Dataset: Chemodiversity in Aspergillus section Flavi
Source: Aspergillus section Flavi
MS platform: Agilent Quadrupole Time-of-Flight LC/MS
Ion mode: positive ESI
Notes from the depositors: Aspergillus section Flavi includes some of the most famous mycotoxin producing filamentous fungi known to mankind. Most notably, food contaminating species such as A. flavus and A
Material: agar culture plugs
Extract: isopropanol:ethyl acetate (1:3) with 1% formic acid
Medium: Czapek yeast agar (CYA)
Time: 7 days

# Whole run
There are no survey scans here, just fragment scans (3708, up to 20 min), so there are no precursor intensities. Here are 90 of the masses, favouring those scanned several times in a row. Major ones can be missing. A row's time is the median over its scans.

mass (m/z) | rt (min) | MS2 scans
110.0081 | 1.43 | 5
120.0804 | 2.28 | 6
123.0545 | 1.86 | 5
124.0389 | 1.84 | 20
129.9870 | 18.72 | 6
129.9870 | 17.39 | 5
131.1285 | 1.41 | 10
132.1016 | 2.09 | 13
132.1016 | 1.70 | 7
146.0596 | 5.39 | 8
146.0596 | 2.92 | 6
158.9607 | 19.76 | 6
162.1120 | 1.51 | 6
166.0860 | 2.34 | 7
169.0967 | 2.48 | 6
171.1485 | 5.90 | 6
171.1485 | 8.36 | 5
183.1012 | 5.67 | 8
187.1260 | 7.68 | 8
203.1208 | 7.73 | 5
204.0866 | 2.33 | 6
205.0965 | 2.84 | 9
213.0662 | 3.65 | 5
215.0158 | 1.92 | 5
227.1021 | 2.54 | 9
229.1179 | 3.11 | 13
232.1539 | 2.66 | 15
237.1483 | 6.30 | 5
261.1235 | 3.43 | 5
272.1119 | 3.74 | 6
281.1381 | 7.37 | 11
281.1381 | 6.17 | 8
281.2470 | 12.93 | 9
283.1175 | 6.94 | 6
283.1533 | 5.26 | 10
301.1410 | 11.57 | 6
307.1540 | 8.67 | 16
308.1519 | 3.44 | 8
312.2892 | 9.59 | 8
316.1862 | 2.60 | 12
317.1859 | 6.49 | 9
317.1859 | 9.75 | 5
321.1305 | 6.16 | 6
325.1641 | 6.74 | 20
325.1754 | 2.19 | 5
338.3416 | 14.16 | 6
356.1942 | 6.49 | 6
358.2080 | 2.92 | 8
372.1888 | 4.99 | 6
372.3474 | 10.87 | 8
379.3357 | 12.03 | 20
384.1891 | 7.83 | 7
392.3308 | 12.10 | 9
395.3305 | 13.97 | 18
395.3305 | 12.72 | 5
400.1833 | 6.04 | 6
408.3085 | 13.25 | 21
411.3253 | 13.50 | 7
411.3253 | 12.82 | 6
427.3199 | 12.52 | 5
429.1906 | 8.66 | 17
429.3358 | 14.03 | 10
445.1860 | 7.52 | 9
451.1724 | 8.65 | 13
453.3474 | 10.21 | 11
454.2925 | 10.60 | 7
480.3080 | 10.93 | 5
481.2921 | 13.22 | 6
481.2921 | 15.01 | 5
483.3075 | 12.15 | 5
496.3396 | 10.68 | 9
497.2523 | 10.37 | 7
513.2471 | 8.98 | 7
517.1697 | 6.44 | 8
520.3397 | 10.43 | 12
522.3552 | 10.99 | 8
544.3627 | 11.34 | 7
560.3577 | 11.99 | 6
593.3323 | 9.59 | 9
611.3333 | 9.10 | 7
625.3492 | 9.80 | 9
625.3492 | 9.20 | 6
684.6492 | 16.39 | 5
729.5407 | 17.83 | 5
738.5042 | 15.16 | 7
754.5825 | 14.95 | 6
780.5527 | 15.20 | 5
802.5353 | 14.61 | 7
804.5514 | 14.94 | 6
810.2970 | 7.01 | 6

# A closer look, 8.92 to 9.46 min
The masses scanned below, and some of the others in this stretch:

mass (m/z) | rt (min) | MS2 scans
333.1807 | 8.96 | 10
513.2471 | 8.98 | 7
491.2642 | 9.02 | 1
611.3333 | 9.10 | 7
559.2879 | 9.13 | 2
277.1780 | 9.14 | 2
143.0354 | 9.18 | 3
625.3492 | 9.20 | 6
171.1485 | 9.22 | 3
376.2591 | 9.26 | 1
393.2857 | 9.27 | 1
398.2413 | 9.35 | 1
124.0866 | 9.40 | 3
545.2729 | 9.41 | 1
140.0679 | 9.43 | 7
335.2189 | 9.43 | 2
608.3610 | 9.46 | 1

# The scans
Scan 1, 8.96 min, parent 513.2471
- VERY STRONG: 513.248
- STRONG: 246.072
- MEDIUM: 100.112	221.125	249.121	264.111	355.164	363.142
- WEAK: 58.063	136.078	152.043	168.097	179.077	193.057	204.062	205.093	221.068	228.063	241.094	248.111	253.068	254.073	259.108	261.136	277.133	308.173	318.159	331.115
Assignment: Best ion formula, uncertain: C28H34N4NaO4+. Another ion of the same compound would help confirm this.
Annotated peaks: 100.112 C6H14N+; 152.043 C4H7N3NaO2+; 168.097 C4H14N3O4+; 179.077 C4H11N4O4+; 193.057 C7H10N2NaO3+; 204.062 C9H11NNaO3+; 205.093 C6H13N4O4+; 221.068 C12H10N2NaO+; 221.125 C10H18N2NaO2+; 228.063 C11H11NNaO3+; 241.094 C12H14N2NaO2+; 248.111 C11H17N2NaO3+•; 249.121 C11H18N2NaO3+; 253.068 C11H10N4NaO2+; 254.073 C19H10O+•; 261.136 C16H18N2Na+; 277.133 C18H17N2O+; 308.173 C17H23N3NaO+; 318.159 C20H20N3O+; 331.115 C17H16N4NaO2+; 513.248 C28H34N4NaO4+ precursor

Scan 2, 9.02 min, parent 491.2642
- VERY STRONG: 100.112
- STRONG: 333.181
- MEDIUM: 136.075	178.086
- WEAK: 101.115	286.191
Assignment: Best ion formula, uncertain: C28H35N4O4+.
Annotated peaks: 100.112 C6H14N+; 136.075 C8H10NO+; 178.086 C10H12NO2+; 333.181 C18H25N2O4+

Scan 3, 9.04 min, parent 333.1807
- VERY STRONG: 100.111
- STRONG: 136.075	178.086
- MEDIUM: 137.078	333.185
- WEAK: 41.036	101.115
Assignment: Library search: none. Formula candidates: C18H25N2O4+ 0.65. If right, neutral C18H24N2O4, [M+H]+. If C18H25N2O4+: fragments: 178.086 C10H12NO2+, 136.075 C8H10NO+, 100.111 C6H14N+.

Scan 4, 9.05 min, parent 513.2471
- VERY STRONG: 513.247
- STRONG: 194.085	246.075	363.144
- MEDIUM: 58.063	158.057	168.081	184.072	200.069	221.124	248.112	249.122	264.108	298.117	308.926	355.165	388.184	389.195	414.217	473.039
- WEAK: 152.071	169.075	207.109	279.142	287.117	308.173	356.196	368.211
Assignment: Best ion formula, uncertain: C28H34N4NaO4+. Another ion of the same compound would help confirm this.
Annotated peaks: 152.071 C8H10NO2+; 158.057 C8H9NNaO+; 168.081 C12H10N+; 169.075 C11H9N2+; 200.069 C10H11NNaO2+; 207.109 C6H15N4O4+; 221.124 C7H17N4O4+; 246.075 C13H12NO4+; 248.112 C11H17N2NaO3+•; 249.122 C13H17N2O3+; 279.142 C11H20N4NaO3+; 287.117 C19H15N2O+; 308.173 C17H23N3NaO+; 414.217 C26H28N3O2+ loss of C2H6NNaO2; 513.247 C28H34N4NaO4+ precursor

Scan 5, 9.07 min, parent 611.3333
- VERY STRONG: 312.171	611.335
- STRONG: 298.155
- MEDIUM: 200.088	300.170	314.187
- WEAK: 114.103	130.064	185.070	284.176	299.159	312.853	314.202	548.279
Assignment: The ion is C35H43N6O4+. Likely class: Indoles and derivatives.
Annotated peaks: 130.064 C9H8N+; 298.155 C17H20N3O2+; 300.170 C17H22N3O2+; 611.335 C35H43N6O4+ precursor

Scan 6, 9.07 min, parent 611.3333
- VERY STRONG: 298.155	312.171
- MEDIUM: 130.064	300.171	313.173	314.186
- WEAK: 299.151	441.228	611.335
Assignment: The ion is C35H43N6O4+. Likely class: Indoles and derivatives.
Annotated peaks: 130.064 C9H8N+; 298.155 C17H20N3O2+; 300.171 C17H22N3O2+; 312.171 C18H22N3O2+; 314.186 C18H24N3O2+; 611.335 C35H43N6O4+ precursor

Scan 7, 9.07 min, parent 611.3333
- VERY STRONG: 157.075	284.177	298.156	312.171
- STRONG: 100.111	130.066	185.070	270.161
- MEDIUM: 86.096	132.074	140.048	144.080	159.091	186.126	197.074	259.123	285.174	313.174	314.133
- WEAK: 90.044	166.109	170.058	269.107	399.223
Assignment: The ion is C35H43N6O4+. Likely class: Indoles and derivatives.
Annotated peaks: 86.096 C5H12N+; 100.111 C6H14N+; 140.048 C10H6N+; 144.080 C10H10N+; 157.075 C10H9N2+; 159.091 C10H11N2+; 185.070 C11H9N2O+; 186.126 C13H16N+; 259.123 C18H15N2+; 284.177 C19H24O2+•

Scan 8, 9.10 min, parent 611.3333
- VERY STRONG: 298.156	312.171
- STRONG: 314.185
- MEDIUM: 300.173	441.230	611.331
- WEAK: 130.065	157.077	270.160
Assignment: Ion C35H43N6O4+, likely [M+H]+ of C35H42N6O4; structure open. Likely class: Indoles and derivatives.
Annotated peaks: 300.173 C22H22N+; 314.185 C18H24N3O2+; 611.331 C35H43N6O4+ precursor

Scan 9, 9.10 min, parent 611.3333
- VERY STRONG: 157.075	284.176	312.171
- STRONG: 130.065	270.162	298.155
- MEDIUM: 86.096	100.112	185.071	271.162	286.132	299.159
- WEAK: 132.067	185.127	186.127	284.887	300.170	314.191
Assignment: The ion is C35H43N6O4+. Likely class: Indoles and derivatives.
Annotated peaks: 86.096 C5H12N+; 100.112 C6H14N+; 130.065 C9H8N+; 157.075 C10H9N2+; 185.071 C11H9N2O+; 286.132 C19H16N3+; 298.155 C17H20N3O2+

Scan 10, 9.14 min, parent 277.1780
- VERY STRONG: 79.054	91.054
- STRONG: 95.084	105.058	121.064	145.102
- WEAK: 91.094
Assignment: Best ion formula, uncertain: C17H25O3+. A better scan would help confirm this.
Annotated peaks: 79.054 C6H7+; 91.054 C7H7+; 95.084 C7H11+; 121.064 C8H9O+

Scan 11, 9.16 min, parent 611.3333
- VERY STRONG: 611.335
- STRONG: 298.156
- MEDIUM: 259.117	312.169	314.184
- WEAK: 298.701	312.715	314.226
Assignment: The ion is C35H43N6O4+. Likely class: Indoles and derivatives.
Annotated peaks: 259.117 C13H15N4O2+; 611.335 C35H43N6O4+ precursor

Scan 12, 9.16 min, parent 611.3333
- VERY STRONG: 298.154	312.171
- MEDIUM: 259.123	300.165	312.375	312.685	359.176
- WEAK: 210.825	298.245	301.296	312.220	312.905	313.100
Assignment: Ion C35H43N6O4+, likely [M+H]+ of C35H42N6O4; structure open. Likely class: Indoles and derivatives.
Annotated peaks: 259.123 C18H15N2+; 298.154 C17H20N3O2+; 300.165 C12H22N5O4+; 312.171 C18H22N3O2+; 359.176 C23H23N2O2+

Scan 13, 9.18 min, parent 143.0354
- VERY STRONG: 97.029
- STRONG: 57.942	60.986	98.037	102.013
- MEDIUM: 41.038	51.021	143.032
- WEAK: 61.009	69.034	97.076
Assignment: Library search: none. No confident formula. Mass differences fit CH2O2 to 97.029. By mass alone: 41.038 C3H5+.

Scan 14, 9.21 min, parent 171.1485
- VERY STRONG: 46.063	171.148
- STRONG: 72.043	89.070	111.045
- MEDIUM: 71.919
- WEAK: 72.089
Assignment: The ion is C9H19N2O+. A better scan would help confirm this.

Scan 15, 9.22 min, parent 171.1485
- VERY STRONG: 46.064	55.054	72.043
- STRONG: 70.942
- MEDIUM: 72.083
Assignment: Ion C9H19N2O+, likely [M+H]+ of C9H18N2O; structure open.
Structure candidates for C9H18N2O [M+H]+, most likely first: 0.28 3-Cyclohexyl-1,1-dimethylurea, CN(C)C(=O)NC1CCCCC1; 0.72 other
Annotated peaks: 46.064 C2H8N+; 55.054 C4H7+

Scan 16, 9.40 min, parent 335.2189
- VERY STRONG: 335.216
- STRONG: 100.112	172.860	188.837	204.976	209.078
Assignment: Best ion formula, uncertain: C18H32NaO4+. A better scan would help confirm this.

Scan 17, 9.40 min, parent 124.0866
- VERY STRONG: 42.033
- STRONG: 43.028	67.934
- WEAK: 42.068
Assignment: The ion is C6H10N3+. A better scan would help confirm this.

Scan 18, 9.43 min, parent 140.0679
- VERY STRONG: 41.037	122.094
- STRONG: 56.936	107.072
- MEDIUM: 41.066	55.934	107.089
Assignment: Best ion formula, uncertain: C5H11NNaO2+. A better scan would help confirm this. Much of the strong signal is not assigned to this ion.

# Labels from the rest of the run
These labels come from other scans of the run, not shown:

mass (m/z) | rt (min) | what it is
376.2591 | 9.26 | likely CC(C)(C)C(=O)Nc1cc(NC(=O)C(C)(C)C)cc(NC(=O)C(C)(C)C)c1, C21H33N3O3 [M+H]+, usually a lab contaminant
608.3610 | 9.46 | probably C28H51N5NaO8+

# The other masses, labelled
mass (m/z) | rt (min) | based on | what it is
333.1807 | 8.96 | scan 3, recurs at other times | not assigned (perhaps background, or a peak's tail)
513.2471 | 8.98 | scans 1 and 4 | tentatively C28H34N4NaO4+
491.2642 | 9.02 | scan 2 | tentatively C28H35N4O4+
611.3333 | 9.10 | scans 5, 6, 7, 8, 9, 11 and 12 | probably C35H42N6O4 [M+H]+
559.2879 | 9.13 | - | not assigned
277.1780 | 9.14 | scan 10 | tentatively C17H25O3+
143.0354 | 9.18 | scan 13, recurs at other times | not assigned (perhaps background, or a peak's tail)
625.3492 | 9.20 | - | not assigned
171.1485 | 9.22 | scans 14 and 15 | probably C9H18N2O [M+H]+
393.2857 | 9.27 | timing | probably [M+NH4]+ of the molecule that gives 376.2591 (C21H33N3O3), usually a lab contaminant
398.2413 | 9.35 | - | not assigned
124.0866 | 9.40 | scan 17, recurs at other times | probably C6H10N3+ (perhaps background, or a peak's tail)
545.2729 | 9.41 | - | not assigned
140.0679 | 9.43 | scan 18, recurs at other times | tentatively C5H11NNaO2+ (the spectrum may be mixed) (perhaps background, or a peak's tail)
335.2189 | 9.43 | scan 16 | tentatively C18H32NaO4+

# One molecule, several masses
- At 9.26 min, 2 masses probably come from one molecule, likely CC(C)(C)C(=O)Nc1cc(NC(=O)C(C)(C)C)cc(NC(=O)C(C)(C)C)c1 (C21H33N3O3), usually a lab contaminant: 376.2591 [M+H]+ and 393.2857 [M+NH4]+.